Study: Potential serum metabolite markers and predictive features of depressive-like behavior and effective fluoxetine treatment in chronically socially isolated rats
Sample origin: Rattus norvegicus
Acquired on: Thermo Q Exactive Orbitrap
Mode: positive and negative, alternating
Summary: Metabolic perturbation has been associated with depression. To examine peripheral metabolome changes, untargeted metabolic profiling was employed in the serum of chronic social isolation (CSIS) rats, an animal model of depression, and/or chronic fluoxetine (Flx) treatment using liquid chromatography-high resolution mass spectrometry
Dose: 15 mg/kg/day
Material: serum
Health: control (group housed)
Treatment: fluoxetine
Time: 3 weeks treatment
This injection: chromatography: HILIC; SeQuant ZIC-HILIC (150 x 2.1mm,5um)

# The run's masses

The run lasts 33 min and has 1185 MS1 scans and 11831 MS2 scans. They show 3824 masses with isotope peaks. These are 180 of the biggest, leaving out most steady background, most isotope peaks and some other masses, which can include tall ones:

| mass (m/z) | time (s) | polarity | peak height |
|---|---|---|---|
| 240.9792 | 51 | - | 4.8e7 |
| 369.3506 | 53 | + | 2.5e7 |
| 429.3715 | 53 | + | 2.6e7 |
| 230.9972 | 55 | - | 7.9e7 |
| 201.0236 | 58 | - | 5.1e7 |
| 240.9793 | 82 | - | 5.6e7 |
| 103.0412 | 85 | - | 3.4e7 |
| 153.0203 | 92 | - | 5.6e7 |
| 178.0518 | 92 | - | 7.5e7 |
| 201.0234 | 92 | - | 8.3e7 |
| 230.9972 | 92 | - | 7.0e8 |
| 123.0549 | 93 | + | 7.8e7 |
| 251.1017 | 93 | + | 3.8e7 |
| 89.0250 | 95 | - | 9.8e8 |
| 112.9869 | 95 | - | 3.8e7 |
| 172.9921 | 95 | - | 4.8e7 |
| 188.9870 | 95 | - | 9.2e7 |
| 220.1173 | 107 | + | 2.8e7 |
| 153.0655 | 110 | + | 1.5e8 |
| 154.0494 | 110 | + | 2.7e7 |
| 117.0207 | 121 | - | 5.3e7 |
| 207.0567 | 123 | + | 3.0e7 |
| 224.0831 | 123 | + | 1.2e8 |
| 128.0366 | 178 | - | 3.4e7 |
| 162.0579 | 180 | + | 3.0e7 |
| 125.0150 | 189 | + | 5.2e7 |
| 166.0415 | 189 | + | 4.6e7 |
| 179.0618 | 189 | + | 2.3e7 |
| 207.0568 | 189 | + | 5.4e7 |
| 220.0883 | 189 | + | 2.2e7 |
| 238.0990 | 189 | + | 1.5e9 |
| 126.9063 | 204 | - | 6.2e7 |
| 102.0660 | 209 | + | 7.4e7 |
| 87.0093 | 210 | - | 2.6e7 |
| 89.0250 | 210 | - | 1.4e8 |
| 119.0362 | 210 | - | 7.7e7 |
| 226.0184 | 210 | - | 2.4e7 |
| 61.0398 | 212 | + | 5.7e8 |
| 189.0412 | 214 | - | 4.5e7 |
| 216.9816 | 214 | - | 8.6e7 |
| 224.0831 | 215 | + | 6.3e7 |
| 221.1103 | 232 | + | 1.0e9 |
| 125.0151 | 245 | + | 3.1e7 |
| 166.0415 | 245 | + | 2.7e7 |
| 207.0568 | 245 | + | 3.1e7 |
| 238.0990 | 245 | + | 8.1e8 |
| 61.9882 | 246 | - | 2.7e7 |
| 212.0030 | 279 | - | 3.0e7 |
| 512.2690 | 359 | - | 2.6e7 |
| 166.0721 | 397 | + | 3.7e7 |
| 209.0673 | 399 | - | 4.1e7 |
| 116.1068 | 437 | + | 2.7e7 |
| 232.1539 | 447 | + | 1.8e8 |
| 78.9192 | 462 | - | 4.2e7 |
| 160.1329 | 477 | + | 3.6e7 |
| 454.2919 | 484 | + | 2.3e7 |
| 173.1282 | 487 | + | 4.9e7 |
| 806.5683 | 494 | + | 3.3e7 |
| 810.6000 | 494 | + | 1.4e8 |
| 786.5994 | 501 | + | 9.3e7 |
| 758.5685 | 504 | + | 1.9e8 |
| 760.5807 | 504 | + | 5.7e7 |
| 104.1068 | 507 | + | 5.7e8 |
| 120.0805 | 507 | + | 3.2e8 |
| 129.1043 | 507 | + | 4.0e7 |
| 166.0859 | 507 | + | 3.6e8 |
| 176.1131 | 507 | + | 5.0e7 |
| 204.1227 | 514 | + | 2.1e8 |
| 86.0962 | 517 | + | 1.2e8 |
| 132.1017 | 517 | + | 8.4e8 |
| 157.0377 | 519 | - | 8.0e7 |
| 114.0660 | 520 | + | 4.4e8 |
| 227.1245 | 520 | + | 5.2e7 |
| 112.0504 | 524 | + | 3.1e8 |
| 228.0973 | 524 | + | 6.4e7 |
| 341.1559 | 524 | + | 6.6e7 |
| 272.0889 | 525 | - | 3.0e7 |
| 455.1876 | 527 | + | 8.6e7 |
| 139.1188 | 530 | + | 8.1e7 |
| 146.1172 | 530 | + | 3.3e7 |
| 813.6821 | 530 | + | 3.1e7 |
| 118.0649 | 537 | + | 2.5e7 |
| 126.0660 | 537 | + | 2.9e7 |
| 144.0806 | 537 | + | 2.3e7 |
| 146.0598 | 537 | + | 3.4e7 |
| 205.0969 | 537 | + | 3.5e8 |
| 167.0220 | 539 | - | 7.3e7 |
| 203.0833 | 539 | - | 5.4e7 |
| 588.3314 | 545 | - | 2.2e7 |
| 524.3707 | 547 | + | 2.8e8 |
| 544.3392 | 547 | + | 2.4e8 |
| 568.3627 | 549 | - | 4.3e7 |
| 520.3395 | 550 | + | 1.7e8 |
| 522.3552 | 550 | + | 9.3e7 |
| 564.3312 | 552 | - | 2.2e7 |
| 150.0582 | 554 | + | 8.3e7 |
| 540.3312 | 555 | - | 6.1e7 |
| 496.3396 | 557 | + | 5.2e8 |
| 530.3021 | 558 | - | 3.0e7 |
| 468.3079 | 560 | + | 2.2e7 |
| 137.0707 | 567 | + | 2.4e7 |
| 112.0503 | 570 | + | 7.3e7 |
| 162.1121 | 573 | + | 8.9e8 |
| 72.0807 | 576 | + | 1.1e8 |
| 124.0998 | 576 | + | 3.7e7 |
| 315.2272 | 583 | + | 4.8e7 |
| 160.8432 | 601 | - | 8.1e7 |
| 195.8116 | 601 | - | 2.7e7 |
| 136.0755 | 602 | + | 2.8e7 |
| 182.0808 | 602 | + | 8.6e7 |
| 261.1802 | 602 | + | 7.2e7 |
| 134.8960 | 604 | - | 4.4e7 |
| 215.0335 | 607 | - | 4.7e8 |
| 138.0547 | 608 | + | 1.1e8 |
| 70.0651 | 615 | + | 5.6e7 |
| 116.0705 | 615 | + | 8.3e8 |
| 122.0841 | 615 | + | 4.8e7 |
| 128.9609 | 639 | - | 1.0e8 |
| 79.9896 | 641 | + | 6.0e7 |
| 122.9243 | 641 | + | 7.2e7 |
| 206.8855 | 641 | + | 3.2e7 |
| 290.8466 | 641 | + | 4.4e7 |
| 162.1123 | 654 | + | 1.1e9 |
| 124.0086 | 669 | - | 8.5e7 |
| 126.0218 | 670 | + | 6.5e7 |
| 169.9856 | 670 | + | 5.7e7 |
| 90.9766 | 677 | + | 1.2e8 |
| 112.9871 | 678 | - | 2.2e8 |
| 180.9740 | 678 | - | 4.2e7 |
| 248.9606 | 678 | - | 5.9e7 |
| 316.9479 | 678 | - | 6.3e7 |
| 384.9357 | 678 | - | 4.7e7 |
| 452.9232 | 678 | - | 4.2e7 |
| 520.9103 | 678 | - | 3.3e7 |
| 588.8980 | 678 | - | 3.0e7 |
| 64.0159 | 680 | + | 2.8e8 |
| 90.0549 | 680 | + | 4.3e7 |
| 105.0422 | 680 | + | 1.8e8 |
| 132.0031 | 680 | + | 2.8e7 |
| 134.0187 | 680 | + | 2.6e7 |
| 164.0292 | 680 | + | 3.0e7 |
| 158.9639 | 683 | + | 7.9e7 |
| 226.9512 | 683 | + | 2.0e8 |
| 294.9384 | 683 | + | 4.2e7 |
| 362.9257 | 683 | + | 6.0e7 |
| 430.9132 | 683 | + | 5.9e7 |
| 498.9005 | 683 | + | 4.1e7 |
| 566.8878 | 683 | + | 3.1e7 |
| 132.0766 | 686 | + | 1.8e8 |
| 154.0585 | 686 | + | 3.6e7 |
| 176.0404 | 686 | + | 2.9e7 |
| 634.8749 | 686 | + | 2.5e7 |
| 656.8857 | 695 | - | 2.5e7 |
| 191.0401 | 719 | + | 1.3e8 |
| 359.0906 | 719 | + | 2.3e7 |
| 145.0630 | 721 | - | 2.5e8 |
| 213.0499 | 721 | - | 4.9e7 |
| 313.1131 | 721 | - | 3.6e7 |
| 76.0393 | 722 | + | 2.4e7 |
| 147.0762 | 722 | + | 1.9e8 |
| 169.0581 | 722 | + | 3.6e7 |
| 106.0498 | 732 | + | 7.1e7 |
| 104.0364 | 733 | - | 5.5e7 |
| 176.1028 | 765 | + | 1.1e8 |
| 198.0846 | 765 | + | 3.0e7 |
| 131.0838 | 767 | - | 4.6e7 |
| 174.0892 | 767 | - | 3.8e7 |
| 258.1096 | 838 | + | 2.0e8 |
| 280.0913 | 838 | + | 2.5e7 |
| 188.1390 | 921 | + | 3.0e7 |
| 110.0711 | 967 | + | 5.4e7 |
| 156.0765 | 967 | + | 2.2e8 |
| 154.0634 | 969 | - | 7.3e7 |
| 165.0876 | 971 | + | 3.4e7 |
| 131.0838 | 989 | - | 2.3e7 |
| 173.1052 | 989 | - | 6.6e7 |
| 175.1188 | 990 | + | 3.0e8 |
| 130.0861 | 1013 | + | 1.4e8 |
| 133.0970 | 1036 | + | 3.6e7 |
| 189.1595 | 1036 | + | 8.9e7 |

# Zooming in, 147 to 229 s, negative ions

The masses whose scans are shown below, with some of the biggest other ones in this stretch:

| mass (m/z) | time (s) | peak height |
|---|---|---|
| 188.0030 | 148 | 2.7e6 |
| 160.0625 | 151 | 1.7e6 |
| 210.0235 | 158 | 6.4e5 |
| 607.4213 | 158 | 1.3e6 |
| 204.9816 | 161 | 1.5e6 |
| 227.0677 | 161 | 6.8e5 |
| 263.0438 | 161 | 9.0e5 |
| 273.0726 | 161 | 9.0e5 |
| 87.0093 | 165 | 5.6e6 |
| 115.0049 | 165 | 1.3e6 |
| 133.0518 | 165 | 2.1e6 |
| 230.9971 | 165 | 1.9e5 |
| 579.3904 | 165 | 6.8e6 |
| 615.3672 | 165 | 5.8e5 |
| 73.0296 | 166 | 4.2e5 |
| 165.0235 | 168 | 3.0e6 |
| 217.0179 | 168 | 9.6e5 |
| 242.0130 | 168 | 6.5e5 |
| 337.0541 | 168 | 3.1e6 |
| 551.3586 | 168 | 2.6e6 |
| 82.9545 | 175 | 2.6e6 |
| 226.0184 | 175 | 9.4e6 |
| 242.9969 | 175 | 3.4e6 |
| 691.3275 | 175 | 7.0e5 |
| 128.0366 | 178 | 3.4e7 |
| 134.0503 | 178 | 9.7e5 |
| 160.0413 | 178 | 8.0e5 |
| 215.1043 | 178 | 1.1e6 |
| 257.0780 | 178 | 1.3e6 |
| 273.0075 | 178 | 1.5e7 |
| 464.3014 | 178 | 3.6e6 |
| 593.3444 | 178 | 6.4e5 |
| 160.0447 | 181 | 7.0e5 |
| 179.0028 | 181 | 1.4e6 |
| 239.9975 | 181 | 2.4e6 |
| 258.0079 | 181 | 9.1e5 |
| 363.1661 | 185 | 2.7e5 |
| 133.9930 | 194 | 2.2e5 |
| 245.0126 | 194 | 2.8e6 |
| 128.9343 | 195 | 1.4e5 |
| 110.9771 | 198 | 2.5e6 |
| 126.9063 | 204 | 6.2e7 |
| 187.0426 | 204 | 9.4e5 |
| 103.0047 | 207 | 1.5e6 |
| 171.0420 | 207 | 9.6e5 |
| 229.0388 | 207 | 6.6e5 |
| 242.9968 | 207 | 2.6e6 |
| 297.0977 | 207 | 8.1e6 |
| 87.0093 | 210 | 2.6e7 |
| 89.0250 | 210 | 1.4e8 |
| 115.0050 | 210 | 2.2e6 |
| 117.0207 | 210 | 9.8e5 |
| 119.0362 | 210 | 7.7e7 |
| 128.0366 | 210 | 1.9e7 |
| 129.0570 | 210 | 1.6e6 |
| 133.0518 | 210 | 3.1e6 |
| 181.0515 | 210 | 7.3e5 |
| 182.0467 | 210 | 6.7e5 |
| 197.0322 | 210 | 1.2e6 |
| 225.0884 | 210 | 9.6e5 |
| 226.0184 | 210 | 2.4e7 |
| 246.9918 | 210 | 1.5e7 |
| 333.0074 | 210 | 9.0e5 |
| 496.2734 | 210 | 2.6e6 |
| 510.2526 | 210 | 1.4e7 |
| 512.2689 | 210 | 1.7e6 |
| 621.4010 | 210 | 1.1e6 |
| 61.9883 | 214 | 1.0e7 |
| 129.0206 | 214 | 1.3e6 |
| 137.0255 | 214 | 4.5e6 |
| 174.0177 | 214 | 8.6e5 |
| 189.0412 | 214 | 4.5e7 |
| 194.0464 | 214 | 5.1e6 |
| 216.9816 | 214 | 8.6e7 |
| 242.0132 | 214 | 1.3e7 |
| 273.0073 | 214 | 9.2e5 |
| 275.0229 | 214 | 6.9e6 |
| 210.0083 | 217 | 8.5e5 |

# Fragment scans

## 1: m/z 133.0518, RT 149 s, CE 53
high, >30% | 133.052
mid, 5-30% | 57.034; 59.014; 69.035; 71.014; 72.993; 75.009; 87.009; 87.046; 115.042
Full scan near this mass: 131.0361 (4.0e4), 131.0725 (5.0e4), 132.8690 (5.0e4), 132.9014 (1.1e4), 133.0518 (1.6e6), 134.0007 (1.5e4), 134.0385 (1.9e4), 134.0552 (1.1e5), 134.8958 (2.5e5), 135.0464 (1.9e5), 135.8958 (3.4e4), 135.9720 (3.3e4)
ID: Mass differences fit H2O to 115.042, CH2O2 to 87.046, C2H6O to 87.009.

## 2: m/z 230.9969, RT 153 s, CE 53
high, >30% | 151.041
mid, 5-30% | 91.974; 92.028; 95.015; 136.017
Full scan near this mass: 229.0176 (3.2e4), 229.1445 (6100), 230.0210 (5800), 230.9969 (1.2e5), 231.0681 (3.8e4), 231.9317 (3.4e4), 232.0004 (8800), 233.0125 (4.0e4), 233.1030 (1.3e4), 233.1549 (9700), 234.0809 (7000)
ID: [M-H]- of C8H8O6S; a weak lead is Vanillin-4-sulfate, COc1cc(C=O)ccc1OS(=O)(=O)O or something close to it.
Peak assignments: m/z 151.041 C8H7O3- (SO3 lost); m/z 136.017 C7H4O3-•; m/z 95.015 C5H3O2- (C3H4O4S lost)
Candidates for C8H8O6S [M-H]-, with the chance of each: Vanillin-4-sulfate, COc1cc(C=O)ccc1OS(=O)(=O)O: 0.21; not listed: 0.79

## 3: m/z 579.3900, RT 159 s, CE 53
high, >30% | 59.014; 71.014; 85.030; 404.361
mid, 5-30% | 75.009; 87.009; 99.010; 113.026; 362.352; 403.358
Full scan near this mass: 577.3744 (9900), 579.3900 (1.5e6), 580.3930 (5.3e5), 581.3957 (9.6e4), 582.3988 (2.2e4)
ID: Ion formula probably C33H55O8-.
Peak assignments: m/z 99.010 C4H3O3-; m/z 87.009 C3H3O3-; m/z 85.030 C4H5O2-; m/z 75.009 C2H3O3-; m/z 71.014 C3H3O2-; m/z 59.014 C2H3O2-
Candidates for C33H56O8 [M-H]-, with the chance of each: CCCCCCCCCCCCCCCCCCCCCc1cc(O)cc(OC2OC(C(=O)O)C(O)C(O)C2O)c1 (in silico): 0.13; not listed: 0.87

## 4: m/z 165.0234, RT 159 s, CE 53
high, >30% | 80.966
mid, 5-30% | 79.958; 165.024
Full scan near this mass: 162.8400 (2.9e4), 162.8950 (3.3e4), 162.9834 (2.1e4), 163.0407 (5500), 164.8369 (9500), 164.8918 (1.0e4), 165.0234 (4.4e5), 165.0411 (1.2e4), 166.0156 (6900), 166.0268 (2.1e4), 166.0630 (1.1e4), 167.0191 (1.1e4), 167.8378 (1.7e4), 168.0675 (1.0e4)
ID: Ion C5H9O4S-, likely [M-H]- of C5H10O4S; structure open.
Peak assignments: m/z 165.024 C5H9O4S- (precursor); m/z 80.966 HO3S- (C5H8O lost)

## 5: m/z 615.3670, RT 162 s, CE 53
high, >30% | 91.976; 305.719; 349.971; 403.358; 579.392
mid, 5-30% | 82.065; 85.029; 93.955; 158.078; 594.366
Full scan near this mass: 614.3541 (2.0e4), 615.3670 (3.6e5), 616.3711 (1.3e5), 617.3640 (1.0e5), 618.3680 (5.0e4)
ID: Ion C33H56ClO8-, likely [M+Cl]- of C33H56O8; structure open. This ion alone may not settle the call.
Peak assignments: m/z 579.392 C33H55O8- (HCl lost); m/z 403.358 C27H47O2-; m/z 85.029 C4H5O2-

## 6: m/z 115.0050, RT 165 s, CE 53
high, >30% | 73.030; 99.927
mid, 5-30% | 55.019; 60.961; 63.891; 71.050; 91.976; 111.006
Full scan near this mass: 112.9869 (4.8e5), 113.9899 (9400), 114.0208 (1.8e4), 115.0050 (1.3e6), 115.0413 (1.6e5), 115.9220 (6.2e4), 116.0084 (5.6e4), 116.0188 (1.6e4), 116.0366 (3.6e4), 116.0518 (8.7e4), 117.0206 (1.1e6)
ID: Unassigned.

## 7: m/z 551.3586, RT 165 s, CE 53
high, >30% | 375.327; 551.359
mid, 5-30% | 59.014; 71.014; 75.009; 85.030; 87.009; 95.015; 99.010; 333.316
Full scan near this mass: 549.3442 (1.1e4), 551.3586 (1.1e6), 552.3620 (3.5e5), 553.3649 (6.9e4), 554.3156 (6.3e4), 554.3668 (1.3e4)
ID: [M-H]- of C31H52O8; a weak lead is CCCCCCCCCCCCCCCCCCCc1cc(O)cc(OC2OC(C(=O)O)C(O)C(O)C2O)c1 or something close to it.
Peak assignments: m/z 551.359 C31H51O8- (precursor); m/z 375.327 C25H43O2- (C6H8O6 lost); m/z 99.010 C4H3O3-; m/z 95.015 C5H3O2-; m/z 87.009 C3H3O3-; m/z 85.030 C4H5O2-; m/z 75.009 C2H3O3-; m/z 71.014 C3H3O2-; m/z 59.014 C2H3O2-

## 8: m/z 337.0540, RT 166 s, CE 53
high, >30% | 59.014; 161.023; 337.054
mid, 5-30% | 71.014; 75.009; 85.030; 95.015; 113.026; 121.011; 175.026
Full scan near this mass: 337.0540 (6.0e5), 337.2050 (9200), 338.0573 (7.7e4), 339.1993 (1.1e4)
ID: Ion C13H12F3O7-, likely [M-H]- of C13H13F3O7; structure open.
Peak assignments: m/z 337.054 C13H12F3O7- (precursor); m/z 161.023 C7H4F3O- (C6H8O6 lost); m/z 113.026 C2H6FO4-; m/z 85.030 C4H5O2-; m/z 75.009 C2H3O3-; m/z 71.014 C3H3O2-; m/z 59.014 C2H3O2-
Candidates for C13H13F3O7 [M-H]-, with the chance of each: O=C(O)C1OC(Oc2cccc(C(F)(F)F)c2)C(O)C(O)C1O (in silico): 0.09; O=C(O)C1OC(Oc2ccc(C(F)(F)F)cc2)C(O)C(O)C1O (in silico): 0.05; O=C(O)C1OC(Oc2ccccc2C(F)(F)F)C(O)C(O)C1O (in silico): 0.03; not listed: 0.83

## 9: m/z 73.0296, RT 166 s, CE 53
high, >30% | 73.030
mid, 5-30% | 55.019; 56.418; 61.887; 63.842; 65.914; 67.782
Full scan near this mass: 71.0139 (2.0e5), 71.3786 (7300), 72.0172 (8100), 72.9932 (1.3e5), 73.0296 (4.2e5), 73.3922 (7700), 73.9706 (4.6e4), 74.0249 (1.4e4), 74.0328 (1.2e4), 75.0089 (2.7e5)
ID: Ion C3H5O2-, likely [M-H]- of C3H6O2; structure open.

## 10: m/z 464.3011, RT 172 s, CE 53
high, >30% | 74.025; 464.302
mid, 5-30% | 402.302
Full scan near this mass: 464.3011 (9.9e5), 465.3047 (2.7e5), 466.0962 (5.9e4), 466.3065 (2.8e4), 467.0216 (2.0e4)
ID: C26H43NO6, seen as [M-H]-. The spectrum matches glycocholic acid, CC(CCC(=O)NCC(=O)O)C1CCC2C3C(O)CC4CC(O)CCC4(C)C3CC(O)C12C (MSI level 2). Stereochemistry is not determined.
Peak assignments: m/z 464.302 C26H42NO6- (precursor); m/z 402.302 C25H40NO3- (CH2O3 lost); m/z 74.025 C2H4NO2- glycinate

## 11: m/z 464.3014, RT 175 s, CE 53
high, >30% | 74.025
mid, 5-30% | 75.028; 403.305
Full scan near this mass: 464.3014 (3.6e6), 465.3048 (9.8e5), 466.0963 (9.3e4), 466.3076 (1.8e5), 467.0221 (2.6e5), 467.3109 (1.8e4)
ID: Ion C26H42NO6-, likely [M-H]- of C26H43NO6; structure open. Likely class: Steroids and steroid derivatives.
Peak assignments: m/z 74.025 C2H4NO2-
Candidates for C26H43NO6 [M-H]-, with the chance of each: glycohyocholic acid, CC(CCC(=O)NCC(=O)O)C1CCC2C3C(O)C(O)C4CC(O)CCC4(C)C3CCC12C: 0.08; glycocholic acid, CC(CCC(=O)NCC(=O)O)C1CCC2C3C(O)CC4CC(O)CCC4(C)C3CC(O)C12C: 0.05; CC(CCC(=O)NCC(=O)O)C1CCC2C3CC(O)C4CC(O)CCC4(C)C3CC(O)C12C: 0.04; CC(CCC(=O)NCC(=O)O)C1CCC2C3(O)CCC4CC(O)CCC4(C)C3CC(O)C12C: 0.03; not listed: 0.80

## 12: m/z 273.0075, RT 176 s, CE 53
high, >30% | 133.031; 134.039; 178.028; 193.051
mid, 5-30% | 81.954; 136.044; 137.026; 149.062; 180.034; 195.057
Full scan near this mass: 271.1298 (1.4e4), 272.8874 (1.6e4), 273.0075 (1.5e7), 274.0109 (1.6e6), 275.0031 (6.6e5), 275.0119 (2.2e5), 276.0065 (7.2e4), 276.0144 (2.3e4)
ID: Ion C10H9O7S-, likely [M-H]- of C10H10O7S; structure open. Likely class: Cinnamic acids and derivatives. This scan alone may not settle the call.
Peak assignments: m/z 193.051 C10H9O4- (SO3 lost); m/z 178.028 C9H6O4-•; m/z 149.062 C9H9O2- (CO5S lost); m/z 134.039 C8H6O2-•; m/z 133.031 C8H5O2- (C2H4O5S lost)
Candidates for C10H10O7S [M-H]-, with the chance of each: ferulic acid 4-sulfate, COc1cc(C=CC(=O)O)ccc1OS(=O)(=O)O: 0.31; Isoferulic acid 3-sulfate, COc1ccc(C=CC(=O)O)cc1OS(=O)(=O)O: 0.05; COc1ccc(C=CC(=O)O)c(OS(=O)(=O)O)c1 (in silico): 0.04; not listed: 0.60

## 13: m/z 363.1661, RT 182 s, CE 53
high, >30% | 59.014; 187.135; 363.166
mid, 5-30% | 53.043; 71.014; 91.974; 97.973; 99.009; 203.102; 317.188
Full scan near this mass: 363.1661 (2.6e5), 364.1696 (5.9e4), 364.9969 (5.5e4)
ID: Formula candidates: C16H27O9- 0.65. If C16H27O9-: peaks explained: 187.135 C10H19O3-, 99.009 C4H3O3-, 71.014 C3H3O2-, 59.014 C2H3O2-. Mass differences fit C6H8O6 to 187.135.

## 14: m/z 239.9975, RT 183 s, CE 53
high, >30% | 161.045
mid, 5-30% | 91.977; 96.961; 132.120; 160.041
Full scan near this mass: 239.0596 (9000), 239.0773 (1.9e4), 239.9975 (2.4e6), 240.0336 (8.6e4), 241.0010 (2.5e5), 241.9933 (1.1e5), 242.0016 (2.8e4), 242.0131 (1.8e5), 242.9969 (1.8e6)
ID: Composition C9H6NO5S-; not identified further. This scan alone may not settle the call. Some main peaks are unassigned, so the spectrum may be mixed.

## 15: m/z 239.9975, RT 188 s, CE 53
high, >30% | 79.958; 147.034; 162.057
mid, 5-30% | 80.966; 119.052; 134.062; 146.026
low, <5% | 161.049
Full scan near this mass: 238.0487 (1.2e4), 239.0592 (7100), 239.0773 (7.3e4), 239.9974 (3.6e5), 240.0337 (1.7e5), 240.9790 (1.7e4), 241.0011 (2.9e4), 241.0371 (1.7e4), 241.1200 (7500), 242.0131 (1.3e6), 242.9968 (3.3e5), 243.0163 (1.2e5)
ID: Ion C9H6NO5S-, likely [M-H]- of C9H7NO5S; structure open. This scan alone may not settle the call.
Peak assignments: m/z 147.034 C8H5NO2-•; m/z 80.966 HO3S- (C9H5NO2 lost)

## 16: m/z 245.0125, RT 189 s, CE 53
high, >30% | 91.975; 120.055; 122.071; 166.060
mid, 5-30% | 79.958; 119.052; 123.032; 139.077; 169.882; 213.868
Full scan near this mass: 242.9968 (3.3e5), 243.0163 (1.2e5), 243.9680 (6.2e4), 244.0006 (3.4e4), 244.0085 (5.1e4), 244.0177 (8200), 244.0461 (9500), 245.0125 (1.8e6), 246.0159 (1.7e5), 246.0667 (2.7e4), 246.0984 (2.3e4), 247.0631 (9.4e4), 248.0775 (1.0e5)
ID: Ion formula probably C9H9O6S-. Some main peaks are unassigned, so the spectrum may be mixed.

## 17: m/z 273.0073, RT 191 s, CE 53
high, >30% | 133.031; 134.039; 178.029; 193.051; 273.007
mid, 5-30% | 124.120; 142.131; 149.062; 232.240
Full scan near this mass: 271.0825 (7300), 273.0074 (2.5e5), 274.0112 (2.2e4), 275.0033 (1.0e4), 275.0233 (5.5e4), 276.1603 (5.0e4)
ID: Ion C10H9O7S-, likely [M-H]- of C10H10O7S; structure open. This scan alone may not settle the call.
Peak assignments: m/z 273.007 C10H9O7S- (precursor); m/z 193.051 C10H9O4- (SO3 lost); m/z 178.029 C9H6O4-•; m/z 149.062 C9H9O2- (CO5S lost); m/z 134.039 C8H6O2-•; m/z 133.031 C8H5O2- (C2H4O5S lost)
Candidates for C10H10O7S [M-H]-, with the chance of each: ferulic acid 4-sulfate, COc1cc(C=CC(=O)O)ccc1OS(=O)(=O)O: 0.31; Isoferulic acid 3-sulfate, COc1ccc(C=CC(=O)O)cc1OS(=O)(=O)O: 0.05; COc1ccc(C=CC(=O)O)c(OS(=O)(=O)O)c1 (in silico): 0.04; not listed: 0.60

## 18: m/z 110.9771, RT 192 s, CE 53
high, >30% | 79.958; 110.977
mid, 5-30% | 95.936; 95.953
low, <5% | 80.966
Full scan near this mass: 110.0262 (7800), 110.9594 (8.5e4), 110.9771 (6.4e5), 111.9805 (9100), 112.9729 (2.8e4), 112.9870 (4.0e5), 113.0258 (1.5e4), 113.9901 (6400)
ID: Reads as inorganic or metal-containing ion.

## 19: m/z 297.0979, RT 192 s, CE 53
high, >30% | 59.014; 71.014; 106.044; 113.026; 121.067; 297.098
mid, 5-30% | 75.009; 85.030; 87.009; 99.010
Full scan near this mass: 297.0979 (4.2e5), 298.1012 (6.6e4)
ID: Ion C14H17O7-, likely [M-H]- of C14H18O7; structure open. Likely class: Organooxygen compounds.
Peak assignments: m/z 297.098 C14H17O7- (precursor); m/z 121.067 C8H9O- (C6H8O6 lost); m/z 106.044 C7H6O-•; m/z 99.010 C4H3O3- (C10H14O4 lost); m/z 87.009 C3H3O3-; m/z 85.030 C4H5O2-; m/z 75.009 C2H3O3-; m/z 71.014 C3H3O2-; m/z 59.014 C2H3O2-
Candidates for C14H18O7 [M-H]-, with the chance of each: 4-ethylphenol glucuronide, CCc1ccc(OC2OC(C(=O)O)C(O)C(O)C2O)cc1: 0.17; 6-(3-ethylphenoxy)-3,4,5-trihydroxyoxane-2-carboxylic acid, CCc1cccc(OC2OC(C(=O)O)C(O)C(O)C2O)c1: 0.05; CCc1ccccc1OC1OC(C(=O)O)C(O)C(O)C1O (in silico): 0.03; not listed: 0.75

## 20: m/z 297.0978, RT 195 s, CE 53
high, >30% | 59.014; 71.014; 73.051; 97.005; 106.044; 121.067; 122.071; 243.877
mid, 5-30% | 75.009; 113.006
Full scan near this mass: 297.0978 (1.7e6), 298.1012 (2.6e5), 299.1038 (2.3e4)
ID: Ion formula probably C14H17O7-.
Peak assignments: m/z 121.067 C8H9O- (C6H8O6 lost); m/z 106.044 C7H6O-•; m/z 75.009 C2H3O3-; m/z 71.014 C3H3O2-; m/z 59.014 C2H3O2-
Candidates for C14H18O7 [M-H]-, with the chance of each: Cc1cccc(C)c1OC1OC(C(=O)O)C(O)C(O)C1O: 0.17; not listed: 0.83

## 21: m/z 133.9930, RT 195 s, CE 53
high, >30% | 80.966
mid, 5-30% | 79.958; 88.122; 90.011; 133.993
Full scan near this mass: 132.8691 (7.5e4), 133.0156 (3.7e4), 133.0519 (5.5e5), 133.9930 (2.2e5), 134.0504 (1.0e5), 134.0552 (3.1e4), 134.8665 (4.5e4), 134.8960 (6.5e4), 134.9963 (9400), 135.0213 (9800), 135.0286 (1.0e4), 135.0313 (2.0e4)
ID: Ion C3H4NO3S-, likely [M-H]- of C3H5NO3S; structure open.
Peak assignments: m/z 133.993 C3H4NO3S- (precursor); m/z 80.966 HO3S- (C3H3N lost)
Candidates for C3H5NO3S [M-H]-, with the chance of each: 2-cyanoethanesulfonic acid, N#CCCS(=O)(=O)O: 0.18; not listed: 0.82

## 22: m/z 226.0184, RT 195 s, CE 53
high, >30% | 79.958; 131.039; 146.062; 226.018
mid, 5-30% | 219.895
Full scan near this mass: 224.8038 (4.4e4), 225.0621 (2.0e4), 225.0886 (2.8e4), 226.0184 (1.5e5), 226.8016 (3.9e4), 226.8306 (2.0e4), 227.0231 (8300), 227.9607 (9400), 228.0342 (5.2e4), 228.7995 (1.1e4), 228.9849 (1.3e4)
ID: Reads as calcium adduct ion (CaC11H8NO2-).

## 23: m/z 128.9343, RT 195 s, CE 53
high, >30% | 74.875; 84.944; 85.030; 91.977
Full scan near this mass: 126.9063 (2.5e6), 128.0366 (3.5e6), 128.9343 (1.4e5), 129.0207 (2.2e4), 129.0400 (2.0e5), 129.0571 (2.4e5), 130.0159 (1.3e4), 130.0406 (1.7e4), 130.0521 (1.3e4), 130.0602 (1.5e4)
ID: Reads as inorganic or metal-containing ion. The spectrum may be mixed.

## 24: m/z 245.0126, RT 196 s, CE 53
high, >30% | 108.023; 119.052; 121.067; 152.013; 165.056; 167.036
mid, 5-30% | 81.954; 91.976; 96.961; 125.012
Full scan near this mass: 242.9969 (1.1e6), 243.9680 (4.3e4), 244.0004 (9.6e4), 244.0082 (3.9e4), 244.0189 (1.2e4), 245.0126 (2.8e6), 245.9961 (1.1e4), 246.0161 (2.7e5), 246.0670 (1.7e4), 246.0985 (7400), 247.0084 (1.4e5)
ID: Ion C9H9O6S-, likely [M-H]- of C9H10O6S; structure open.
Peak assignments: m/z 167.036 C8H7O4- (CH2O2S lost); m/z 165.056 C9H9O3- (SO3 lost); m/z 121.067 C8H9O- (CO5S lost); m/z 119.052 C8H7O- (CH2O5S lost); m/z 108.023 C6H4O2-•; m/z 96.961 HO4S- (C9H8O2 lost)
Candidates for C9H10O6S [M-H]-, with the chance of each: 2-[4-(sulfooxy)phenyl]propanoic acid, CC(C(=O)O)c1ccc(OS(=O)(=O)O)cc1: 0.23; 3-(3-Hydroxyphenyl)propionic acid sulfate, O=C(O)CCc1cccc(OS(=O)(=O)O)c1: 0.08; not listed: 0.69

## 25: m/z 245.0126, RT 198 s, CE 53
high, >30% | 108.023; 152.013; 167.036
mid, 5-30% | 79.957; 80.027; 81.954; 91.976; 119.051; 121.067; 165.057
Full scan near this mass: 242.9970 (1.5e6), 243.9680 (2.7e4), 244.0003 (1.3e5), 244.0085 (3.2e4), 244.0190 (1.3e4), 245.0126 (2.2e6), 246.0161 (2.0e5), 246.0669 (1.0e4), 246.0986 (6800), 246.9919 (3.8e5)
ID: Ion C9H9O6S-, likely [M-H]- of C9H10O6S; structure open.
Peak assignments: m/z 167.036 C8H7O4- (CH2O2S lost); m/z 165.057 C9H9O3- (SO3 lost); m/z 152.013 C7H4O4-•; m/z 121.067 C8H9O- (CO5S lost); m/z 119.051 C8H7O- (CH2O5S lost); m/z 108.023 C6H4O2-•; m/z 80.027 C5H4O-•
Candidates for C9H10O6S [M-H]-, with the chance of each: 2-[4-(sulfooxy)phenyl]propanoic acid, CC(C(=O)O)c1ccc(OS(=O)(=O)O)cc1: 0.23; 3-(3-Hydroxyphenyl)propionic acid sulfate, O=C(O)CCc1cccc(OS(=O)(=O)O)c1: 0.08; not listed: 0.69

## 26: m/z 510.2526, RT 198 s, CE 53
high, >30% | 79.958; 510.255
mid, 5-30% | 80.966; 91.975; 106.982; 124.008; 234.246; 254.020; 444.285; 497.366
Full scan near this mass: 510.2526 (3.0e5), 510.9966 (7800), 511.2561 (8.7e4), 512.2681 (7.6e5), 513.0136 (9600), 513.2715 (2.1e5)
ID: Ion formula probably C26H40NO7S-. Likely class: Steroids and steroid derivatives.
Peak assignments: m/z 510.255 C26H40NO7S- (precursor); m/z 124.008 C2H6NO3S-; m/z 106.982 C2H3O3S-; m/z 80.966 HO3S-

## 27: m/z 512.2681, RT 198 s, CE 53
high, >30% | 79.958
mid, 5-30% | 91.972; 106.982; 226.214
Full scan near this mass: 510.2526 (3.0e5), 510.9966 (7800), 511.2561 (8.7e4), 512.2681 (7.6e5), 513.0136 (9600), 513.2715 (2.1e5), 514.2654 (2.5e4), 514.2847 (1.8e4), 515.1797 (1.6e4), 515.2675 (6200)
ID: Ion formula probably C26H42NO7S-.
Peak assignments: m/z 106.982 C2H3O3S-
Candidates for C26H43NO7S [M-H]-, with the chance of each: CC(CCC(=O)NCCS(=O)(=O)O)C1CCC2C3C(O)CC4CC(=O)CCC4(C)C3CC(O)C12C: 0.12; CC(C=CC(=O)NCCS(=O)(=O)O)C1CCC2C3C(O)C(O)C4CC(O)CCC4(C)C3CCC12C: 0.04; not listed: 0.84

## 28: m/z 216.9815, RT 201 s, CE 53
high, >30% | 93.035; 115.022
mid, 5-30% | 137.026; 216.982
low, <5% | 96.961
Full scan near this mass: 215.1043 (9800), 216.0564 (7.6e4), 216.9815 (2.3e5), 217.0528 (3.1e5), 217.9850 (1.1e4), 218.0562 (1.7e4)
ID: Ion formula probably C7H5O6S-. Likely class: Organic sulfuric acids and derivatives. The spectrum may be mixed.
Peak assignments: m/z 216.982 C7H5O6S- (precursor); m/z 137.026 C7H5O3- (SO3 lost); m/z 96.961 HO4S- (C7H4O2 lost); m/z 93.035 C6H5O- (CO5S lost)

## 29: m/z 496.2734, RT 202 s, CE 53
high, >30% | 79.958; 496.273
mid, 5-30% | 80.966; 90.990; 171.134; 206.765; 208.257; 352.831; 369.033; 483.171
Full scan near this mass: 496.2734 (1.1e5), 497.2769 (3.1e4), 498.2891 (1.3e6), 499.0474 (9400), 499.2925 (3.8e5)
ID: Ion formula probably C26H42NO6S-.
Peak assignments: m/z 496.273 C26H42NO6S- (precursor); m/z 80.966 HO3S-
Candidates for C26H43NO6S [M-H]-, with the chance of each: O=C(CCCCCCCCCCCCCCCCc1ccc2c(c1)OCO2)NCCS(=O)(=O)O (in silico): 0.06; CCCCCCCCCCCCC(OC(=O)NCCCS(=O)(=O)O)c1ccc2c(c1)CCCO2: 0.04; not listed: 0.90

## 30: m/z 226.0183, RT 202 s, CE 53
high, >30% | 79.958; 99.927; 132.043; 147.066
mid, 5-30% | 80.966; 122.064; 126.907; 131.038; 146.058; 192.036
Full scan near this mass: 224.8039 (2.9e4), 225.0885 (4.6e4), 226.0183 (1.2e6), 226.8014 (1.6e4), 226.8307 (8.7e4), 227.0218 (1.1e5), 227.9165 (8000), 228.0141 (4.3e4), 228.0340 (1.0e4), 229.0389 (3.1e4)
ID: Ion formula probably C9H8NO4S-. This scan alone may not settle the call.

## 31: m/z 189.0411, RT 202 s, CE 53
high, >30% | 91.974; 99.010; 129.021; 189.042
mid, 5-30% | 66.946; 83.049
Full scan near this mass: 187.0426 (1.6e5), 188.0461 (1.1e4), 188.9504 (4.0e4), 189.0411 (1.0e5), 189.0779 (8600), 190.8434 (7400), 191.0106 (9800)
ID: Ion formula probably C7H9O6-.
Peak assignments: m/z 189.042 C7H9O6- (precursor); m/z 129.021 C5H5O4- (C2H4O2 lost); m/z 99.010 C4H3O3- (C3H6O3 lost)

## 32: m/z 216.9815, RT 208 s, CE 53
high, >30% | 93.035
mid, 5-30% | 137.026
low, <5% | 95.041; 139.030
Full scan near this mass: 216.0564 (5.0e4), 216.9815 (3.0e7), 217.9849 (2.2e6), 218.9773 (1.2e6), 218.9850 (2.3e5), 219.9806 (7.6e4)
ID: Ion formula probably C7H5O6S-. Likely class: Organic sulfuric acids and derivatives.
Peak assignments: m/z 137.026 C7H5O3- (SO3 lost); m/z 93.035 C6H5O- (CO5S lost)
Candidates for C7H6O6S [M-H]-, with the chance of each: 4-Hydroxybenzoic acid sulfate, O=C(O)c1ccc(OS(=O)(=O)O)cc1: 0.11; 3-Hydroxybenzoic acid sulfate, O=C(O)c1cccc(OS(=O)(=O)O)c1: 0.10; not listed: 0.79

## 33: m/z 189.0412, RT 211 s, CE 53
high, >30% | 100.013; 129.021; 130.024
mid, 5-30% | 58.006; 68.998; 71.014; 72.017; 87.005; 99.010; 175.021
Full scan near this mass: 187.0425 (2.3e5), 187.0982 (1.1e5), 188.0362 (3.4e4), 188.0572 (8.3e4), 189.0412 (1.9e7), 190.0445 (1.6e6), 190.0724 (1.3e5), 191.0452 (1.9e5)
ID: Mass differences fit C2H4O2 to 129.021.

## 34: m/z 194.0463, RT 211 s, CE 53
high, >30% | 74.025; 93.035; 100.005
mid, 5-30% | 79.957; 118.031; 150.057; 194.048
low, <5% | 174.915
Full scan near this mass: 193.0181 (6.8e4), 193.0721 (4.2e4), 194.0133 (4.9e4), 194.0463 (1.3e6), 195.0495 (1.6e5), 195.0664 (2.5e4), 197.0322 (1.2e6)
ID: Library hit: 4-Hydroxyhippuric acid; C9H9NO4; [M-H]-; C(NC(=O)c1ccc(O)cc1)C(=O)O.
Peak assignments: m/z 194.048 C9H8NO4- (precursor); m/z 150.057 C8H8NO2- (CO2 lost); m/z 100.005 C3H2NO3- (C6H6O lost); m/z 93.035 C6H5O- (piece *c1ccc(O)cc1); m/z 74.025 C2H4NO2- glycinate

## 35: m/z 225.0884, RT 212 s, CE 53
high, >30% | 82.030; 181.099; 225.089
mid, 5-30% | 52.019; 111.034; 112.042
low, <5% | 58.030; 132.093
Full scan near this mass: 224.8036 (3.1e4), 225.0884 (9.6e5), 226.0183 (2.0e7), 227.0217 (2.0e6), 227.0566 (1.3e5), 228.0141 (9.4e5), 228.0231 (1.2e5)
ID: Ion C10H13N2O4-, likely [M-H]- of C10H14N2O4; structure open. Likely class: Carboxylic acids and derivatives.
Peak assignments: m/z 225.089 C10H13N2O4- (precursor); m/z 181.099 C9H13N2O2- (CO2 lost); m/z 82.030 C4H4NO- (C6H9NO3 lost); m/z 58.030 C2H4NO- (C8H9NO3 lost); m/z 52.019 C3H2N- (C7H11NO4 lost)
Candidates for C10H14N2O4 [M-H]-, with the chance of each: PyroGlu-Pro, O=C1CCC(C(=O)N2CCCC2C(=O)O)N1: 0.46; O=C(O)C1CCC(=O)N1C(=O)C1CCCN1: 0.09; CC1NC(C(=O)N2CCCC2C(=O)O)=CO1: 0.05; Cc1ocnc1C(=O)NC(C(=O)O)C(C)C: 0.04; Cc1coc(C(=O)NC(C(=O)O)C(C)C)n1: 0.04; not listed: 0.32

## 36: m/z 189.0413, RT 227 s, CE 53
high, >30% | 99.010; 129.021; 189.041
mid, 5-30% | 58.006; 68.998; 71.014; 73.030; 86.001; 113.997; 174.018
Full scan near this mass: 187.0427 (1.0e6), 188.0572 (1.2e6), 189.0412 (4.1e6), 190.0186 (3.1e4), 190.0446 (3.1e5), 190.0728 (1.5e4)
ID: Composition C7H9O6-; not identified further.
Peak assignments: m/z 189.041 C7H9O6- (precursor); m/z 174.018 C6H6O6-•; m/z 129.021 C5H5O4- (C2H4O2 lost); m/z 99.010 C4H3O3- (C3H6O3 lost); m/z 73.030 C3H5O2- (C4H4O4 lost); m/z 71.014 C3H3O2- (C4H6O4 lost); m/z 68.998 C3HO2- (C4H8O4 lost)

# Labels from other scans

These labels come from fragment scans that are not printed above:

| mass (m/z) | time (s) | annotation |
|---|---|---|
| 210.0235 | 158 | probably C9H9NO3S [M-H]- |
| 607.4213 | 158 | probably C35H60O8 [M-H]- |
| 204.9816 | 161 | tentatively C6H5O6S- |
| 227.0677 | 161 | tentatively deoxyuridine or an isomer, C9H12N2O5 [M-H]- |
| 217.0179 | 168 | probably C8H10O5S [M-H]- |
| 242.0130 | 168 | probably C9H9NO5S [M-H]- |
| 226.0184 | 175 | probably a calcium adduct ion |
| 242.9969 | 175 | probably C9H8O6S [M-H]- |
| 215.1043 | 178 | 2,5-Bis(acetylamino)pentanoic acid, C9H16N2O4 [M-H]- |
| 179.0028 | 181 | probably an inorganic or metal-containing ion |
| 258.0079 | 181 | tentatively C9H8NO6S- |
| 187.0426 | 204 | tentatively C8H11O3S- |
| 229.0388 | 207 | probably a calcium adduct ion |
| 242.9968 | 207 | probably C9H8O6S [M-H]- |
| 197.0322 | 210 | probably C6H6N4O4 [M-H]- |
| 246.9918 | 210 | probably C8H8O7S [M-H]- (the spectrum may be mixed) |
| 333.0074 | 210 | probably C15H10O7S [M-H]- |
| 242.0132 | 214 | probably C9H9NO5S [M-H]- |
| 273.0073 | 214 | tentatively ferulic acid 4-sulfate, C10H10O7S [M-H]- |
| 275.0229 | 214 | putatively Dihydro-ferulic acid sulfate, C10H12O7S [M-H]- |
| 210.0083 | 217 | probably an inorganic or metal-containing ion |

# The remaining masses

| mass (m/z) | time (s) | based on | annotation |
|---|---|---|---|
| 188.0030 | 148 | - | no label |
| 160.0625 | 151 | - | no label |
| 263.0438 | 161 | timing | probably [M+Cl]- of the molecule that gives 227.0677 (tentatively deoxyuridine or an isomer) |
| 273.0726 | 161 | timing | probably [M+HCOO]- of the molecule that gives 227.0677 (tentatively deoxyuridine or an isomer) |
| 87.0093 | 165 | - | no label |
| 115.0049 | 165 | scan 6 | no label |
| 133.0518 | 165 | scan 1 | no label |
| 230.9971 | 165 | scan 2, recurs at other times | tentatively Vanillin-4-sulfate or an isomer, C8H8O6S [M-H]- (perhaps background, or a peak's tail) |
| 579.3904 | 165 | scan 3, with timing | probably [M-H]- of the molecule that gives 615.3672 (C33H56O8) |
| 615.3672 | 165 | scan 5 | probably C33H56O8 [M+Cl]- |
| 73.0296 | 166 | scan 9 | probably C3H6O2 [M-H]- |
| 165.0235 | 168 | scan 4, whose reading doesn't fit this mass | no label |
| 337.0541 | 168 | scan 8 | probably C13H13F3O7 [M-H]- |
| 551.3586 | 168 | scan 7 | tentatively CCCCCCCCCCCCCCCCCCCc1cc(O)cc(OC2OC(C(=O)O)C(O)C(O)C2O)c1 or an isomer, C31H52O8 [M-H]- |
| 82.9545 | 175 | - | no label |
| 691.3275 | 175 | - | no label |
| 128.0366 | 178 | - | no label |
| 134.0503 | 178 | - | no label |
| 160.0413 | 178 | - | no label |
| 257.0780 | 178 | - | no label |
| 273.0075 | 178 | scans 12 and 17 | probably C10H10O7S [M-H]- |
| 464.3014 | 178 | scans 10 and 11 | putatively glycocholic acid, C26H43NO6 [M-H]- |
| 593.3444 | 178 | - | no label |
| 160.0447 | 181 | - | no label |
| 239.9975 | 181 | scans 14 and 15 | probably C9H7NO5S [M-H]- |
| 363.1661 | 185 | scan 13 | no label |
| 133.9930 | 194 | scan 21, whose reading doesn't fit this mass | no label |
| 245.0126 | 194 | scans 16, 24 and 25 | probably C9H10O6S [M-H]- |
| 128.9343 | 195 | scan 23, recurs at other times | probably an inorganic or metal-containing ion (perhaps background, or a peak's tail) |
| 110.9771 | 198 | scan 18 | probably an inorganic or metal-containing ion |
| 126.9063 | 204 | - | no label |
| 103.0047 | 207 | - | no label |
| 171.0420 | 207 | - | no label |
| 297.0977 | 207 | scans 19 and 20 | probably C14H18O7 [M-H]- |
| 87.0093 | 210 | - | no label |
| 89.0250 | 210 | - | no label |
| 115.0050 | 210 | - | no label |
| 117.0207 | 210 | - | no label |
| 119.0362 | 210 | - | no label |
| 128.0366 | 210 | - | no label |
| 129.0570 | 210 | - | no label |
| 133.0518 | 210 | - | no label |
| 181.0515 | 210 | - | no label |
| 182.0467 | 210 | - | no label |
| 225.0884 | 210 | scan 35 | probably C10H14N2O4 [M-H]- |
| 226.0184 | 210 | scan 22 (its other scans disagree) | probably a calcium adduct ion |
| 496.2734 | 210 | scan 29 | tentatively C26H42NO6S- |
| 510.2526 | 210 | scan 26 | tentatively C26H40NO7S- |
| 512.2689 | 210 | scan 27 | tentatively C26H42NO7S- |
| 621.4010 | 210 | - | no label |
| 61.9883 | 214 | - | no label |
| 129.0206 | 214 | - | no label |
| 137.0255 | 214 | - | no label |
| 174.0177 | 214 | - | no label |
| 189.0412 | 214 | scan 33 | no label |
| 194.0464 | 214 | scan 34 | putatively 4-Hydroxyhippuric acid, C9H9NO4 [M-H]- |
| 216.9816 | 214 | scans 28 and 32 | tentatively C7H5O6S- (the spectrum may be mixed) |

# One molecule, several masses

- At 161 s, 3 masses probably come from one molecule, tentatively deoxyuridine or an isomer (C9H12N2O5): 227.0677 [M-H]-, 273.0726 [M+HCOO]- and 263.0438 [M+Cl]-.
- At 165 s, 2 masses probably come from one molecule, C33H56O8: 615.3672 [M+Cl]- and 579.3904 [M-H]-.